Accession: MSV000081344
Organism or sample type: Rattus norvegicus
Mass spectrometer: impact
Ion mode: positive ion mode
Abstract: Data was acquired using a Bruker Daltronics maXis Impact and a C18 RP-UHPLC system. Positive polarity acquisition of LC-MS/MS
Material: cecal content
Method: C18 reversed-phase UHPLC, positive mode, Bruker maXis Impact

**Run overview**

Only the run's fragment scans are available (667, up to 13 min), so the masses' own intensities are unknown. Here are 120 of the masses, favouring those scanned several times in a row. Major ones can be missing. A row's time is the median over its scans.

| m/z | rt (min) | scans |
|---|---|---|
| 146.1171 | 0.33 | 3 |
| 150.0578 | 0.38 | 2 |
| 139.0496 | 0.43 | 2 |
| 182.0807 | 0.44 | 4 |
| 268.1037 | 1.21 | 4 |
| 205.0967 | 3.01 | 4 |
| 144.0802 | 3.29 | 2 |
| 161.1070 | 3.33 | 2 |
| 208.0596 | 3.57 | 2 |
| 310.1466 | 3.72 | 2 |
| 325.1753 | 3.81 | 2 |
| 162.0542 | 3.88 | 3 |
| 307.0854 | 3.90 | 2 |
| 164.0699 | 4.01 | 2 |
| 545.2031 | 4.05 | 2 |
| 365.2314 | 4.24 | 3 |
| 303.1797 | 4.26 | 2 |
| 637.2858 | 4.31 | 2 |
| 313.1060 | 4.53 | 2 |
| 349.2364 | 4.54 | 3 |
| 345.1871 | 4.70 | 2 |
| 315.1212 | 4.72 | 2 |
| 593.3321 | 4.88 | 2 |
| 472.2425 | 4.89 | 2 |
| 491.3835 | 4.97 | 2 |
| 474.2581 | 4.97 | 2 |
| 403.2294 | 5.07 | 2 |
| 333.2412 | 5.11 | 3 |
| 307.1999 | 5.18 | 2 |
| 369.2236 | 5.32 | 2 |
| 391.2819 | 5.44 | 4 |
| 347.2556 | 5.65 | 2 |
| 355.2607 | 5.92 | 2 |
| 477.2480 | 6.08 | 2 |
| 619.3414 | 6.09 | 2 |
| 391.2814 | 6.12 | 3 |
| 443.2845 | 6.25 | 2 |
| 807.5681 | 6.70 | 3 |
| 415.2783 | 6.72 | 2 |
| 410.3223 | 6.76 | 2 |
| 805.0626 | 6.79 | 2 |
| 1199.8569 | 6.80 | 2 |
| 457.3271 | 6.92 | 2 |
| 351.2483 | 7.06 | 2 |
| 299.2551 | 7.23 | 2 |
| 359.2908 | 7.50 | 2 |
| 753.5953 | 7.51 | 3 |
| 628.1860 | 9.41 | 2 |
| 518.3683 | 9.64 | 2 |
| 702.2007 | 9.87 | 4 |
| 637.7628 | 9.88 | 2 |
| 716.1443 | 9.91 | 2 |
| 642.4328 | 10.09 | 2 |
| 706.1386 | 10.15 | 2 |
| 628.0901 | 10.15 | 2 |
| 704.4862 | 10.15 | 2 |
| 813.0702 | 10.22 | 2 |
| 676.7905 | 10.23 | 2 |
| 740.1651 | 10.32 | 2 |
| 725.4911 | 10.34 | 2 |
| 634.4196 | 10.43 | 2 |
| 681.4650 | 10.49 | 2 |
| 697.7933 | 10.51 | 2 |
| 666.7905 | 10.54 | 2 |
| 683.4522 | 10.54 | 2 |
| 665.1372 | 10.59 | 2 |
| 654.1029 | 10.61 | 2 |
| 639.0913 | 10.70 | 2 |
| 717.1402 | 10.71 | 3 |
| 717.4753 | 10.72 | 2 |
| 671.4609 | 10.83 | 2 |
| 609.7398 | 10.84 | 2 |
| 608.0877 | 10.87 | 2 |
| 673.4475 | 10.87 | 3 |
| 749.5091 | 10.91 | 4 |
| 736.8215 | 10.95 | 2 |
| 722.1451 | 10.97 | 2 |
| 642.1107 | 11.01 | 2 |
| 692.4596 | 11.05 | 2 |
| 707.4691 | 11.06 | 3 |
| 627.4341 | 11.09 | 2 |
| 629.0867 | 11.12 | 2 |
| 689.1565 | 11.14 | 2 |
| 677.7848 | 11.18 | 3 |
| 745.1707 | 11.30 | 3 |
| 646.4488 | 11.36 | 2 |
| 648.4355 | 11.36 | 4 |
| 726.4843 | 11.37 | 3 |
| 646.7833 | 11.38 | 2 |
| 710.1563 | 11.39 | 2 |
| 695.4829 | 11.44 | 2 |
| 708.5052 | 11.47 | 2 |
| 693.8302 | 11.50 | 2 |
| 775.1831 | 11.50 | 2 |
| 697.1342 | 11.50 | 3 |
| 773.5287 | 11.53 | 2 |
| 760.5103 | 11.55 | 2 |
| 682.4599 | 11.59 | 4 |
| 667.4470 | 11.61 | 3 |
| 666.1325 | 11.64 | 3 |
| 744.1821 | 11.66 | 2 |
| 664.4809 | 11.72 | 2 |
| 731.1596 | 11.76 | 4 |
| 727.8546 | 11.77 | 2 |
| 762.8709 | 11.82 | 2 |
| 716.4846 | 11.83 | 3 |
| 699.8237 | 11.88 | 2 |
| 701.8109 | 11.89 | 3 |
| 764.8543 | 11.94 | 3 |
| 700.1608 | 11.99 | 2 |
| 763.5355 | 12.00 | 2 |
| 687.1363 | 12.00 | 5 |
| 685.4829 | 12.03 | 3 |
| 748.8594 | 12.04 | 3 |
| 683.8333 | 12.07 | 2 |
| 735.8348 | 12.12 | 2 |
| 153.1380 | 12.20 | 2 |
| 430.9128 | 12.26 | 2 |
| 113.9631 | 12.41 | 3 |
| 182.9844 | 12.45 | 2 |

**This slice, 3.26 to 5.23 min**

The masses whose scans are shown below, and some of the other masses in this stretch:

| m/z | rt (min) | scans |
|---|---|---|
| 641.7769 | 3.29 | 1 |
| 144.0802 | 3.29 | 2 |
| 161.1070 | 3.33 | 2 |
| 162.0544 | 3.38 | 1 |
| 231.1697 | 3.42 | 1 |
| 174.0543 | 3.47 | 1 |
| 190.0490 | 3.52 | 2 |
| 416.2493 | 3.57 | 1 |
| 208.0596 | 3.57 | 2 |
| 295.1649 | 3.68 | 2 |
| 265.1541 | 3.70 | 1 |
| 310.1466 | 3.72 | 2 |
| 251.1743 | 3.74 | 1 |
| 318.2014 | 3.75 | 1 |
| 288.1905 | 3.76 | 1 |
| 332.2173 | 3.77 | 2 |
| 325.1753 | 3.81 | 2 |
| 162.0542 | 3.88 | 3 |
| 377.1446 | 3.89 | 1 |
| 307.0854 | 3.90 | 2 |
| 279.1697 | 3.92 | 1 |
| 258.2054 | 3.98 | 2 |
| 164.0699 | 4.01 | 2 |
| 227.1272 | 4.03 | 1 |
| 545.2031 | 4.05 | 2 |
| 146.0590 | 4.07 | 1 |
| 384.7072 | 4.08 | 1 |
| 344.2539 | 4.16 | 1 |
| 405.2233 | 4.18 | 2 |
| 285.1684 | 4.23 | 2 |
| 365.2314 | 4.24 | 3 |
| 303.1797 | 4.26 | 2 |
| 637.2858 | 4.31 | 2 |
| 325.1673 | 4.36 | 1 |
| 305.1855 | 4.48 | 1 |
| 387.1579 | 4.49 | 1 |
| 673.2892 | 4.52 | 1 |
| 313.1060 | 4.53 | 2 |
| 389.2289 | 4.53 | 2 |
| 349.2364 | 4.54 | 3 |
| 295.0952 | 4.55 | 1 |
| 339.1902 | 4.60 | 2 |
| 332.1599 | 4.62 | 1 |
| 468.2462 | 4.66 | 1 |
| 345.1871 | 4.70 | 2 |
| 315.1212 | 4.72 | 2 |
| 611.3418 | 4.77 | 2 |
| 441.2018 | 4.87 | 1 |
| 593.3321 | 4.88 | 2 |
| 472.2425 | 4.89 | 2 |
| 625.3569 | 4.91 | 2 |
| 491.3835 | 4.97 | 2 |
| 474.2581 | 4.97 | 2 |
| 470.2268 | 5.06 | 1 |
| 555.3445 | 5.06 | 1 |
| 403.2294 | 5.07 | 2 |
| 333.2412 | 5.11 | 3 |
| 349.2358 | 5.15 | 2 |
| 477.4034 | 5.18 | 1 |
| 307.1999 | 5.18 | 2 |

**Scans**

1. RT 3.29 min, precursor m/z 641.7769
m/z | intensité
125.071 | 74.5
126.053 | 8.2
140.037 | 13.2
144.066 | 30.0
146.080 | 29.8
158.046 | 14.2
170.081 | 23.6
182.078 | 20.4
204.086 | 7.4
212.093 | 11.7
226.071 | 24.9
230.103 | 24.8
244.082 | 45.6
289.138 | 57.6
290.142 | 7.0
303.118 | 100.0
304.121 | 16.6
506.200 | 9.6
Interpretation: Fragments with one fitting formula: 146.080 C6H12NO3+.

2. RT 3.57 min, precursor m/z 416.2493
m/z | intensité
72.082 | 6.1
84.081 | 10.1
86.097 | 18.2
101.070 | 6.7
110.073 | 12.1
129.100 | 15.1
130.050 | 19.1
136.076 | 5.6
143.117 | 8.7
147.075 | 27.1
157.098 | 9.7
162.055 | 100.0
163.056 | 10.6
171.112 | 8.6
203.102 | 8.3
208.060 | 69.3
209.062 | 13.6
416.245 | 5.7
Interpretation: C18H34N5O6+; most likely C18H33N5O6 as [M+H]+. No structure assigned. This scan alone may not settle the call.
Peaks: m/z 416.245 precursor | m/z 203.102 C8H15N2O4+ | m/z 171.112 C8H15N2O2+ | m/z 162.055 C9H8NO2+ | m/z 157.098 C7H13N2O2+ | m/z 147.075 C5H11N2O3+ | m/z 143.117 C7H15N2O+ | m/z 136.076 C8H10NO+ | m/z 130.050 C5H8NO3+ | m/z 101.070 C4H9N2O+ | m/z 86.097 C5H12N+ | m/z 84.081 C5H10N+ | m/z 72.082 C4H10N+

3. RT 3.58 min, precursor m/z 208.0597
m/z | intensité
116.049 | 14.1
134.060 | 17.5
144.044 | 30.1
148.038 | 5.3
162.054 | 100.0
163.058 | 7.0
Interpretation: Composition C10H10NO4+; not identified further. Class: Indoles and derivatives. This scan alone may not settle the call.
Peaks: m/z 162.054 C9H8NO2+ loss of CH2O2 | m/z 148.038 C8H6NO2+ loss of C2H4O2 | m/z 144.044 C9H6NO+ loss of CH2O2 + H2O | m/z 134.060 C8H8NO+ loss of C2H2O3 | m/z 116.049 C8H6N+ loss of C2H4O4

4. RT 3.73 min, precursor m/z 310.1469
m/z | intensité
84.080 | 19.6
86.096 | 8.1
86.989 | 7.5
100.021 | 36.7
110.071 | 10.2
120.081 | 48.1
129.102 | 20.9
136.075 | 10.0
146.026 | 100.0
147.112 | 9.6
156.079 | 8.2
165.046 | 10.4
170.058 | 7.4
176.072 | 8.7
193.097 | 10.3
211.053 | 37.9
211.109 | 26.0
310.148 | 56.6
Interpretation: Tentative composition C16H24NO3S+. This scan alone may not settle the call.
Possible structures for C16H23NO3S [M+H]+ (probability): CCC(C)(C)c1ccc(OCC2NC(C(=O)O)CS2)cc1 21% | Cc1ccc(C(C)(C)C)c(OCC2NC(C(=O)O)CS2)c1 4% | not listed 75%
Peaks: m/z 310.148 precursor | m/z 211.109 C15H15O+ | m/z 176.072 C7H14NO2S+ loss of C9H10O | m/z 170.058 C11H8NO+ | m/z 156.079 C11H10N+ | m/z 146.026 C5H8NO2S+ loss of C11H16O | m/z 136.075 C8H10NO+ loss of C8H14O2S | m/z 120.081 C8H10N+ loss of C8H14O3S | m/z 100.021 C4H6NS+ | m/z 86.989 C3H3OS+ | m/z 86.096 C5H12N+ | m/z 84.080 C5H10N+

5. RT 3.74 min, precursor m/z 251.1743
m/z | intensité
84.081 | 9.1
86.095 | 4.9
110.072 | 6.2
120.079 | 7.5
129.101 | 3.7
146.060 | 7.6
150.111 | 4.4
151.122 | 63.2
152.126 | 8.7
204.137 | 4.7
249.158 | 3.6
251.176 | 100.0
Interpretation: Ranked ion formulas (unconfirmed): C14H23N2O2+, score 0.52. The first would be C14H22N2O2 as [M+H]+. If C14H23N2O2+: fragments: 204.137 C13H18NO+, 151.122 C9H15N2+, 129.101 C6H13N2O+, 120.079 C8H10N+, 86.095 C5H12N+, 84.081 C5H10N+.

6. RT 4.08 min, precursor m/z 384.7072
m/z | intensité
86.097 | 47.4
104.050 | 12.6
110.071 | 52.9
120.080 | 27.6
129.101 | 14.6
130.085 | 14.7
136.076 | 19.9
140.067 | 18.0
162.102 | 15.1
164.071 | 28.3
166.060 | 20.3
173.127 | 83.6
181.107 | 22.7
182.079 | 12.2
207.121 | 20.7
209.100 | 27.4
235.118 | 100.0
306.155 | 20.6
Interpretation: Fragments with one fitting formula: 86.097 C5H12N+.

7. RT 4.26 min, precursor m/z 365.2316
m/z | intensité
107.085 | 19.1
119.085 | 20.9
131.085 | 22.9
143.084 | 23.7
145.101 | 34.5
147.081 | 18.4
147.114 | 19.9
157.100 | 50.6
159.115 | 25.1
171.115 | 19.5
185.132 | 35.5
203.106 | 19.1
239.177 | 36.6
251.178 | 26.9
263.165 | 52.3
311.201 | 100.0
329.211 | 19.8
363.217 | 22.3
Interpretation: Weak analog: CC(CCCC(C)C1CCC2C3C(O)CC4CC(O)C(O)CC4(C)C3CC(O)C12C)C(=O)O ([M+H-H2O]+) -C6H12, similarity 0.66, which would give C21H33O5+. Ranked ion formulas (unconfirmed): C21H33O5+, score 0.83. The first would be C21H32O5 as [M+H]+. If C21H33O5+: assigned ions: 329.211 C21H29O3+, 311.201 C21H27O2+, 263.165 C16H23O3+, 251.178 C19H23+, 239.177 C18H23+, 203.106 C13H15O2+, 185.132 C14H17+, 171.115 C13H15+, 159.115 C12H15+, 157.100 C12H13+, 147.114 C11H15+, 147.081 C10H11O+, 145.101 C11H13+, 143.084 C11H11+, 131.085 C10H11+, 119.085 C9H11+, 107.085 C8H11+. Precursor loses 2 H2O to 329.211, 3 H2O to 311.201.

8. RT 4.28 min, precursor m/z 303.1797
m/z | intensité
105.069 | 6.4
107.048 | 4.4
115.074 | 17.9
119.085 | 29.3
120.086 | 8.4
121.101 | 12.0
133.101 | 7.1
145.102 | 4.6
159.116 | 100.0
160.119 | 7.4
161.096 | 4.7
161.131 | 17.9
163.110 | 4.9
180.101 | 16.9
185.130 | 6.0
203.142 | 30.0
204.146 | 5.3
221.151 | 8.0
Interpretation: Tentative composition C15H27O6+.
Peaks: m/z 221.151 C14H21O2+ | m/z 203.142 C14H19O+ | m/z 185.130 C14H17+ | m/z 163.110 C11H15O+ | m/z 161.131 C12H17+ | m/z 161.096 C11H13O+ | m/z 159.116 C12H15+ | m/z 145.102 C11H13+ | m/z 133.101 C10H13+ | m/z 121.101 C9H13+ loss of C6H14O6 | m/z 119.085 C9H11+ | m/z 115.074 C6H11O2+ loss of C9H16O4 | m/z 107.048 C7H7O+ | m/z 105.069 C8H9+

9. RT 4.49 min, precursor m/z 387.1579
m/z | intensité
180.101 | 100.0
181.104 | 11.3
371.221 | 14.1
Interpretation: Ranked ion formulas (unconfirmed): C17H27N2O6S+, score 0.11.

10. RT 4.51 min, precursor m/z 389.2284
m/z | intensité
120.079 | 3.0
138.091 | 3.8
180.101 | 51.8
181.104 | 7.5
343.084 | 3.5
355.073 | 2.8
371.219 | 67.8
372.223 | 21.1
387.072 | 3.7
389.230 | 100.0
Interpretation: Likely Arbaprostil, CCCCCC(C)(O)C=CC1C(O)CC(=O)C1CC=CCCCC(=O)O (C21H34O5, [M+Na]+).

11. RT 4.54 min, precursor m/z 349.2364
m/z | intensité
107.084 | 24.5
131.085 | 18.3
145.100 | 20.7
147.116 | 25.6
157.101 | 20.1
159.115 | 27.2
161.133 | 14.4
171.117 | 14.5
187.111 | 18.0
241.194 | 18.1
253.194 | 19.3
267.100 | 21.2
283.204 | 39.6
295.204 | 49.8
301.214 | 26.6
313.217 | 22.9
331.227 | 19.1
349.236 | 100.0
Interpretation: Likely Alfadolone, CC12CC(=O)C3C(CCC4CC(O)CCC43C)C1CCC2C(=O)CO (C21H32O4, [M+H]+).
Possible structures for C21H32O4 [M+H]+ (probability): Alfadolone, CC12CC(=O)C3C(CCC4CC(O)CCC43C)C1CCC2C(=O)CO 81% | CC(=O)C1(O)CCC2C3CCC4CC(O)CCC4(C)C3C(=O)CC21C 9% | not listed 10%
Peaks: m/z 349.236 precursor | m/z 331.227 C21H31O3+ loss of H2O | m/z 313.217 C21H29O2+ loss of 2 H2O | m/z 301.214 C20H29O2+ loss of CH4O2 | m/z 295.204 C21H27O+ loss of 3 H2O | m/z 283.204 C20H27O+ | m/z 253.194 C19H25+ | m/z 241.194 C18H25+ loss of C3H8O4 | m/z 187.111 C13H15O+ loss of C8H18O3 | m/z 171.117 C13H15+ loss of C8H18O4 | m/z 161.133 C12H17+ loss of C9H16O4 | m/z 159.115 C12H15+ loss of C9H18O4 | m/z 157.101 C12H13+ loss of C9H20O4 | m/z 147.116 C11H15+ | m/z 145.100 C11H13+ | m/z 131.085 C10H11+ | m/z 107.084 C8H11+

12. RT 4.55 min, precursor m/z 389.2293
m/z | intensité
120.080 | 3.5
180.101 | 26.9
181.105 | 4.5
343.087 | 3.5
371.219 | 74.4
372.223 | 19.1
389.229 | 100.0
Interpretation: Likely Arbaprostil, CCCCCC(C)(O)C=CC1C(O)CC(=O)C1CC=CCCCC(=O)O (C21H34O5, [M+Na]+).
Possible structures for C21H34O5 [M+Na]+ (probability): Arbaprostil, CCCCCC(C)(O)C=CC1C(O)CC(=O)C1CC=CCCCC(=O)O 74% | not listed 26%
Peaks: m/z 389.229 precursor | m/z 371.219 C21H32NaO4+ loss of H2O

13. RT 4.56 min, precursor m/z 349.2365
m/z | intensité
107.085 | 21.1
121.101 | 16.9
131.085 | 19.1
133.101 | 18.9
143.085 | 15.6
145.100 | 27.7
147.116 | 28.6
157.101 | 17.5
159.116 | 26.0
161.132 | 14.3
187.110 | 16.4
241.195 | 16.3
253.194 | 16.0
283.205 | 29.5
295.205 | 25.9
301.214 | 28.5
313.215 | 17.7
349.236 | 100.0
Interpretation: Tentatively Alfadolone, CC12CC(=O)C3C(CCC4CC(O)CCC43C)C1CCC2C(=O)CO (C21H32O4, [M+H]+). Class: Steroids and steroid derivatives.
Possible structures for C21H32O4 [M+H]+ (probability): Alfadolone, CC12CC(=O)C3C(CCC4CC(O)CCC43C)C1CCC2C(=O)CO 64% | 17alpha,21-Dihydroxypregnenolone, CC12CCC(O)CC1=CCC1C2CCC2(C)C1CCC2(O)C(=O)CO 11% | CC(=O)C1CCC2C3CCC4CC(O)CCC4(C)C3C3CC12C(O)O3 4% | CC(=O)C1C(O)CC2C3CCC4CC(O)CCC4(C)C3CC(=O)C21C 3% | not listed 18%
Peaks: m/z 349.236 precursor | m/z 313.215 C21H29O2+ loss of 2 H2O | m/z 301.214 C20H29O2+ loss of CH4O2 | m/z 295.205 C21H27O+ loss of 3 H2O | m/z 283.205 C20H27O+ | m/z 253.194 C19H25+ | m/z 241.195 C18H25+ loss of C3H8O4 | m/z 187.110 C13H15O+ loss of C8H18O3 | m/z 161.132 C12H17+ loss of C9H16O4 | m/z 159.116 C12H15+ loss of C9H18O4 | m/z 157.101 C12H13+ loss of C9H20O4 | m/z 147.116 C11H15+ | m/z 145.100 C11H13+ | m/z 143.085 C11H11+ | m/z 133.101 C10H13+ | m/z 131.085 C10H11+ | m/z 121.101 C9H13+ | m/z 107.085 C8H11+

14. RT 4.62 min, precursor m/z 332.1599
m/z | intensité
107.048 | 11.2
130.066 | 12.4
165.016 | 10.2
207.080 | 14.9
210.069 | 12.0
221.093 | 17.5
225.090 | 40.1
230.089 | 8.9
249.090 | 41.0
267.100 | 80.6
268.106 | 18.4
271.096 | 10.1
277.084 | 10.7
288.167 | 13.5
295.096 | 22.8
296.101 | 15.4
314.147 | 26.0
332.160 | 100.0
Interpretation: Ranked ion formulas (unconfirmed): C17H22N3O4+, score 0.69. The first would be C17H21N3O4 as [M+H]+. If C17H22N3O4+: assigned product ions: 314.147 C17H20N3O3+, 288.167 C16H22N3O2+, 271.096 C16H15O4+, 230.089 C12H12N3O2+, 225.090 C15H13O2+, 207.080 C15H11O+, 130.066 C9H8N+, 107.048 C7H7O+. Precursor loses H2O to 314.147.

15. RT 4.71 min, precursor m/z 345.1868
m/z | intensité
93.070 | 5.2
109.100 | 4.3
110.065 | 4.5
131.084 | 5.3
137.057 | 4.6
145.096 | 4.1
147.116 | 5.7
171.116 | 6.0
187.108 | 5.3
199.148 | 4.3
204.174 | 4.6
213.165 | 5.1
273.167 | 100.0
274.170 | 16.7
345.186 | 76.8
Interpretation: C15H30NaO7+; most likely C15H30O7 as [M+Na]+. No structure assigned. This scan alone may not settle the call.
Possible structures for C15H30O7 [M+Na]+ (probability): CC(O)COC(C)COC(C)COC(C)COCCC(=O)O 20% | CC(O)COC(C)COC(C)COC(C)COC(C)C(=O)O (in silico) 11% | CCCCOCCOCCOCCOCCOCCC(=O)O 6% | not listed 63%
Peaks: m/z 345.186 precursor | m/z 171.116 C13H15+ | m/z 147.116 C11H15+ | m/z 137.057 C6H10NaO2+ | m/z 109.100 C8H13+ | m/z 93.070 C7H9+

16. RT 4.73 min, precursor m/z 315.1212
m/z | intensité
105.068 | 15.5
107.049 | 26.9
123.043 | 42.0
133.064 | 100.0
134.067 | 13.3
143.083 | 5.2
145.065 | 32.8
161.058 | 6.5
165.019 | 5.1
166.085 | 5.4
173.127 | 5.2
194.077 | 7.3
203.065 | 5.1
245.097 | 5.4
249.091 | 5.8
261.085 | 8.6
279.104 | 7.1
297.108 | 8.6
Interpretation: C18H19O5+; most likely C18H18O5 as [M+H]+. No structure assigned.
Possible structures for C18H18O5 [M+H]+ (probability): 5-Hydroxyenterolactone, O=C1OCC(Cc2cccc(O)c2)C1Cc1cc(O)cc(O)c1 26% | 4'-Hydroxyenterolactone, O=C1OCC(Cc2ccc(O)c(O)c2)C1Cc1cccc(O)c1 10% | 4-Hydroxyenterolactone, O=C1OCC(Cc2cccc(O)c2)C1Cc1ccc(O)c(O)c1 8% | 6'-Hydroxyenterolactone, O=C1OCC(Cc2cc(O)ccc2O)C1Cc1cccc(O)c1 4% | 6-Hydroxyenterolactone, O=C1OCC(Cc2cccc(O)c2)C1Cc1cc(O)ccc1O 4% | not listed 48%
Peaks: m/z 297.108 C18H17O4+ loss of H2O | m/z 279.104 C18H15O3+ loss of 2 H2O | m/z 249.091 C17H13O2+ | m/z 165.019 C8H5O4+ loss of C10H14O | m/z 161.058 C10H9O2+ loss of C8H10O3 | m/z 145.065 C10H9O+ loss of C8H10O4 | m/z 133.064 C9H9O+ loss of C9H10O4 | m/z 123.043 C7H7O2+ loss of C11H12O3 | m/z 107.049 C7H7O+ | m/z 105.068 C8H9+

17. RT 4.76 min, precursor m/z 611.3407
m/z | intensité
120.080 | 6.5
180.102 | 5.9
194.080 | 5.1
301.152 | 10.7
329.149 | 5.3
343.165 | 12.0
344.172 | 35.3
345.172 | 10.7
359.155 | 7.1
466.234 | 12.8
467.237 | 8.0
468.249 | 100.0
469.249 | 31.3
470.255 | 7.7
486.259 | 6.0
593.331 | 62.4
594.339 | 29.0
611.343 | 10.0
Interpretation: C33H47N4O7+; most likely C33H46N4O7 as [M+H]+. No structure assigned.
Possible structures for C33H46N4O7 [M+H]+ (probability): CCC1C(C=C2NC(Cc3[nH]c(CC4NC(=O)C(C(C)O)=C4C)c(C)c3CCC(=O)O)=C(CCC(=O)O)C2C)NC(=O)C1C 6% | CC=C1C(O)NC(Cc2[nH]c(C=c3[nH]c(=C(O)C4NC(=O)C(C)C4CC)c(C)c3CCC(=O)O)c(CCC(=O)O)c2C)C1C 6% | not listed 88%
Peaks: m/z 611.343 precursor | m/z 593.331 C33H45N4O6+ loss of H2O | m/z 467.237 C28H35O6+ loss of C5H12N4O | m/z 194.080 C10H12NO3+ | m/z 180.102 C10H14NO2+ | m/z 120.080 C8H10N+

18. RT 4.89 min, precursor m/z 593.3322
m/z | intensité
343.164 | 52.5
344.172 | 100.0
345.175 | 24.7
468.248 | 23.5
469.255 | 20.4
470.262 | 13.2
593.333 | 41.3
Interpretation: C33H45N4O6+; most likely C33H44N4O6 as [M+H]+. No structure assigned. Class: Tetrapyrroles and derivatives.
Possible structures for C33H44N4O6 [M+H]+ (probability): CCC1=C(C)C(Cc2[nH]c(C=C3N=C(CC4NC(=O)C(C)C4CC)C(C)=C3CCC(=O)O)c(CCC(=O)O)c2C)NC1=O (in silico) 16% | not listed 84%
Peaks: m/z 593.333 precursor | m/z 469.255 C28H37O6+ loss of C5H8N4

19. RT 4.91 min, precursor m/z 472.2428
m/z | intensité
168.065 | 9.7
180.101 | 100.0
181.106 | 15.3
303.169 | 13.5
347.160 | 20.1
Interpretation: Tentative composition C25H34N3O6+. This scan alone may not settle the call.
Peaks: m/z 303.169 C17H23N2O3+ loss of C8H11NO3 | m/z 180.101 C10H14NO2+ | m/z 168.065 C8H10NO3+

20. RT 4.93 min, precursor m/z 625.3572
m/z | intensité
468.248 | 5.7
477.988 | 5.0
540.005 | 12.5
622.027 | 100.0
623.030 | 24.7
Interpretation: Composition C34H49N4O7+; not identified further. This scan alone may not settle the call. Some main peaks are unassigned, so the spectrum may be mixed.

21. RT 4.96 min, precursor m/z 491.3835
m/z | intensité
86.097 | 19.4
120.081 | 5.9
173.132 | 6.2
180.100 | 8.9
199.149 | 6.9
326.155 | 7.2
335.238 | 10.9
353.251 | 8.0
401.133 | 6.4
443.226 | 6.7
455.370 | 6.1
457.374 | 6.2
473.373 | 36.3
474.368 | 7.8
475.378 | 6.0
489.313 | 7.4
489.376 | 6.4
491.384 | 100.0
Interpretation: Ranked ion formulas (unconfirmed): C29H51N2O4+, score 0.89. The first would be C29H50N2O4 as [M+H]+. If C29H51N2O4+: peaks explained: 473.373 C29H49N2O3+, 199.149 C15H19+, 180.100 C10H14NO2+, 173.132 C13H17+, 120.081 C8H10N+, 86.097 C5H12N+. Precursor loses H2O to 473.373.

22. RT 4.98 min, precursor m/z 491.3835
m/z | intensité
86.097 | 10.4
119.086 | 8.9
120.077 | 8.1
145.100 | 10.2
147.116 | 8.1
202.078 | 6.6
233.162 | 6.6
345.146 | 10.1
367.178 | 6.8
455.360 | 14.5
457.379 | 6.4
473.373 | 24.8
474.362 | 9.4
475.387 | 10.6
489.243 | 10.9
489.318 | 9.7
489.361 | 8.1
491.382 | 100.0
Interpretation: Precursor loses H2O to 473.373, 2 H2O to 455.360. Fragments with one fitting formula: 86.097 C5H12N+.

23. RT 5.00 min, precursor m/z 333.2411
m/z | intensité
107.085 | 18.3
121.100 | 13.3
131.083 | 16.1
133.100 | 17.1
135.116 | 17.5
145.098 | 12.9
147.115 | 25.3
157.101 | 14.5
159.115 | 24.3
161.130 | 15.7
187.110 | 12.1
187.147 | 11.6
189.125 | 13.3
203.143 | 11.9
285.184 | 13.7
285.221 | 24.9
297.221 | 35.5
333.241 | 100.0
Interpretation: Formula C21H32O3, ion [M+H]+. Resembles Alfaxalone (CC(=O)C1CCC2C3CCC4CC(O)CCC4(C)C3C(=O)CC12C) but not peak for peak; possibly an isomer.
Peaks: m/z 333.241 precursor | m/z 297.221 C21H29O+ loss of 2 H2O | m/z 189.125 C13H17O+ loss of C8H16O2 | m/z 187.110 C13H15O+ loss of C8H18O2 | m/z 159.115 C12H15+ loss of C9H18O3 | m/z 157.101 C12H13+ loss of C9H20O3 | m/z 147.115 C11H15+ loss of C10H18O3 | m/z 135.116 C10H15+ loss of C11H18O3 | m/z 133.100 C10H13+ | m/z 131.083 C10H11+ | m/z 121.100 C9H13+ | m/z 107.085 C8H11+

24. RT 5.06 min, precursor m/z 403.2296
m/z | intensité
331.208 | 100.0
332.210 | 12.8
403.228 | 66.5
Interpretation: C18H36NaO8+; most likely C18H36O8 as [M+Na]+. No structure assigned.

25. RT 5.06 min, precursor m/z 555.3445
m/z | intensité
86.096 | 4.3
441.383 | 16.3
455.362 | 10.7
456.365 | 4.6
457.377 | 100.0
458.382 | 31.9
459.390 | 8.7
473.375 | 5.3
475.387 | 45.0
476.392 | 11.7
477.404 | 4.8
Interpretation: Tentative composition C29H51N2O6S+.
Peaks: m/z 475.387 C29H51N2O3+ loss of SO3 | m/z 473.375 C29H49N2O3+ loss of H2O3S | m/z 459.390 C29H51N2O2+ loss of O4S | m/z 457.377 C29H49N2O2+ loss of H2O4S | m/z 86.096 C5H12N+

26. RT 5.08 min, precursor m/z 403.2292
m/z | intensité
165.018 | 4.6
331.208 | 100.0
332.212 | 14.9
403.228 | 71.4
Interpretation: C18H36NaO8+; most likely C18H36O8 as [M+Na]+. No structure assigned.
Possible structures for C18H36O8 [M+Na]+ (probability): CCC(C)COCCOCCOCCOCCOCCOCCC(=O)O 24% | CC(O)COC(C)COC(C)COC(C)COC(C)COCCC(=O)O 23% | CCCCCOCCOCCOCCOCCOCCOCCC(=O)O 4% | not listed 49%

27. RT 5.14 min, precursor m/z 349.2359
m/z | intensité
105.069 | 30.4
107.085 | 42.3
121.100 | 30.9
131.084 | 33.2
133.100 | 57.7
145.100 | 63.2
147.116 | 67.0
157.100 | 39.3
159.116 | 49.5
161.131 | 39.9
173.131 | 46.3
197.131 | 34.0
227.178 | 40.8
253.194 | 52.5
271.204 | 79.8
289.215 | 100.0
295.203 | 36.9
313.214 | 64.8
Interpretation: Tentatively CC(=O)C1(O)CCC2C3CCC4CC(O)CCC4(C)C3C(=O)CC21C (C21H32O4, [M+H]+).
Possible structures for C21H32O4 [M+H]+ (probability): CC(=O)C1(O)CCC2C3CCC4CC(O)CCC4(C)C3C(=O)CC21C 69% | CC12CCC(=O)CC1CCC1C2CCC2(C)C1CCC2(O)CC(=O)O 5% | CC(=O)C1(O)CCC2C3CC(=O)C4CC(O)CCC4(C)C3CCC21C 4% | not listed 22%
Peaks: m/z 313.214 C21H29O2+ loss of 2 H2O | m/z 295.203 C21H27O+ loss of 3 H2O | m/z 289.215 C19H29O2+ loss of C2H4O2 | m/z 271.204 C19H27O+ loss of C2H6O3 | m/z 253.194 C19H25+ | m/z 227.178 C17H23+ loss of C4H10O4 | m/z 173.131 C13H17+ loss of C8H16O4 | m/z 161.131 C12H17+ loss of C9H16O4 | m/z 159.116 C12H15+ loss of C9H18O4 | m/z 157.100 C12H13+ loss of C9H20O4 | m/z 147.116 C11H15+ | m/z 145.100 C11H13+ | m/z 133.100 C10H13+ | m/z 131.084 C10H11+ | m/z 121.100 C9H13+ | m/z 107.085 C8H11+ | m/z 105.069 C8H9+

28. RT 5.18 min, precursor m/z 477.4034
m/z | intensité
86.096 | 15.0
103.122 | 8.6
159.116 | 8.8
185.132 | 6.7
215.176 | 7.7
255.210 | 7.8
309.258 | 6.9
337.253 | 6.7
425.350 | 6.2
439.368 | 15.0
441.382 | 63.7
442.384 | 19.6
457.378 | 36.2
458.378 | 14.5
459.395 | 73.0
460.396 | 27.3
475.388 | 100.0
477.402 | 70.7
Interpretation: C29H53N2O3+; most likely C29H52N2O3 as [M+H]+. No structure assigned.

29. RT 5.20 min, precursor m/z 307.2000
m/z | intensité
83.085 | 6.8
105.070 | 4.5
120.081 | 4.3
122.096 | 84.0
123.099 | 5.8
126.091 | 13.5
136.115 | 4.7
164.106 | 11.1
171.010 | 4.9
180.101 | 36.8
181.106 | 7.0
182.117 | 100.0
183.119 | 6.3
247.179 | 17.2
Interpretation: Tentative composition C17H27N2O3+.
Peaks: m/z 247.179 C15H23N2O+ loss of C2H4O2 | m/z 182.117 C10H16NO2+ loss of C7H11NO | m/z 180.101 C10H14NO2+ loss of C7H13NO | m/z 164.106 C10H14NO+ loss of C7H13NO2 | m/z 126.091 C7H12NO+ loss of C10H15NO2 | m/z 122.096 C8H12N+ loss of C9H15NO3 | m/z 120.081 C8H10N+ loss of C9H17NO3 | m/z 105.070 C8H9+ | m/z 83.085 C6H11+

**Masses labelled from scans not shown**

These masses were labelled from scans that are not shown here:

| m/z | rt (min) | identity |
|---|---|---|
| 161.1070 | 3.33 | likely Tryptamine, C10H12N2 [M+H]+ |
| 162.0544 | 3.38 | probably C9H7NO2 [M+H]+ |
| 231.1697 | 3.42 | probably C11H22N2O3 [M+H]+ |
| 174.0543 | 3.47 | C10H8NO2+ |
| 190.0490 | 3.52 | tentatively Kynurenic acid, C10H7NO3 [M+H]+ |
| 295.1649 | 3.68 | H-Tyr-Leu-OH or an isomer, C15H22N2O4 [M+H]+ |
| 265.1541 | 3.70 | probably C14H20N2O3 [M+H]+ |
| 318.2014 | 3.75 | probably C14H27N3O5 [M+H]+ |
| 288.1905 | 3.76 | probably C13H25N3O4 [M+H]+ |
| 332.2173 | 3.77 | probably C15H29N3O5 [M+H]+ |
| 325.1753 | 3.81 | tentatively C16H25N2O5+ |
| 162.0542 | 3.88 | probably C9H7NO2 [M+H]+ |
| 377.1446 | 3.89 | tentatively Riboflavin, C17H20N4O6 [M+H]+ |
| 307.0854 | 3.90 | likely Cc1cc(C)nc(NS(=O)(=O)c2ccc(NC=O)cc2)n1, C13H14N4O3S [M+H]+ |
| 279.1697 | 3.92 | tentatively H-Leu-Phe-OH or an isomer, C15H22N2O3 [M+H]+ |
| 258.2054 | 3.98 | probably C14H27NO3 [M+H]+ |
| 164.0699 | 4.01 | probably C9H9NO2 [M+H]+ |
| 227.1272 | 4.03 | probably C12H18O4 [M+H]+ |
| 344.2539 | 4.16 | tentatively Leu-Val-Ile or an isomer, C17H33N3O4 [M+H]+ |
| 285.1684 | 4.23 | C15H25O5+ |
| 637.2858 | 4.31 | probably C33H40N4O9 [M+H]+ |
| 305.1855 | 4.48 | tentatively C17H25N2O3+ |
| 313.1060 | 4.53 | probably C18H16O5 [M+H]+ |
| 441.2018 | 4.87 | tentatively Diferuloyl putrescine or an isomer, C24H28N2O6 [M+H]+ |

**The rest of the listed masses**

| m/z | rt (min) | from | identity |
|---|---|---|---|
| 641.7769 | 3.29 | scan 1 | unknown |
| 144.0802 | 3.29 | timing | probably [M+H-NH3]+ of the molecule that gives 161.1070 (likely Tryptamine) |
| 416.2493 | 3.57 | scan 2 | probably C18H33N5O6 [M+H]+ |
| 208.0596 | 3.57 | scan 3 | probably C10H10NO4+ |
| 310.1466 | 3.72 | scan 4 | tentatively C16H24NO3S+ |
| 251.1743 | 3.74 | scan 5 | unknown |
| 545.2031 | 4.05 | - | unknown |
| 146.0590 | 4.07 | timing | probably [M+H-H2O]+ of the molecule that gives 164.0699 (C9H9NO2) |
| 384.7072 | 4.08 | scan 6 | unknown |
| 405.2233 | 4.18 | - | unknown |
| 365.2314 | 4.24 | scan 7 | unknown |
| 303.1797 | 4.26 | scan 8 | tentatively C15H27O6+ |
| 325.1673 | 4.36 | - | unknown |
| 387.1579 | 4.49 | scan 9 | unknown |
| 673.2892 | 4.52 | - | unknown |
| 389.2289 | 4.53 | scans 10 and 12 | likely Arbaprostil, C21H34O5 [M+Na]+ |
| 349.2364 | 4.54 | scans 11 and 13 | likely Alfadolone, C21H32O4 [M+H]+ |
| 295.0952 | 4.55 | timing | probably [M+H-H2O]+ of the molecule that gives 313.1060 (C18H16O5) |
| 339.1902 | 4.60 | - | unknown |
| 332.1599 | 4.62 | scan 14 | unknown |
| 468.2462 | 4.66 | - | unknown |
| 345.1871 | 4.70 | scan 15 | probably C15H30O7 [M+Na]+ |
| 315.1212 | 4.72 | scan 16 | probably C18H18O5 [M+H]+ |
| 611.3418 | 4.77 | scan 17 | probably C33H46N4O7 [M+H]+ |
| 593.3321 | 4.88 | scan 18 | probably C33H44N4O6 [M+H]+ |
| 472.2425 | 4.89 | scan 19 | tentatively C25H34N3O6+ |
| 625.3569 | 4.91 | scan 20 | probably C34H49N4O7+ (the spectrum may be mixed) |
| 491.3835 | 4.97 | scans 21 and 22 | unknown |
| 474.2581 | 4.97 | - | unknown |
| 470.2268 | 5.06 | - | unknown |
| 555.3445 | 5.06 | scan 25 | tentatively C29H51N2O6S+ |
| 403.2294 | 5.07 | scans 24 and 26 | probably C18H36O8 [M+Na]+ |
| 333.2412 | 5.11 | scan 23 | tentatively Alfaxalone or an isomer, C21H32O3 [M+H]+ |
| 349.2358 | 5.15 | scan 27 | tentatively CC(=O)C1(O)CCC2C3CCC4CC(O)CCC4(C)C3C(=O)CC21C, C21H32O4 [M+H]+ |
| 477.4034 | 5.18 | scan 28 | probably C29H52N2O3 [M+H]+ |
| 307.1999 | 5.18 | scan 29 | tentatively C17H27N2O3+ |

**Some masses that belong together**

- At 3.33 min, 2 masses probably come from one molecule, likely Tryptamine (C10H12N2): 161.1070 [M+H]+ and 144.0802 [M+H-NH3]+.
- At 4.01 min, 2 masses probably come from one molecule, C9H9NO2: 164.0699 [M+H]+ and 146.0590 [M+H-H2O]+.
- At 4.53 min, 2 masses probably come from one molecule, C18H16O5: 313.1060 [M+H]+ and 295.0952 [M+H-H2O]+.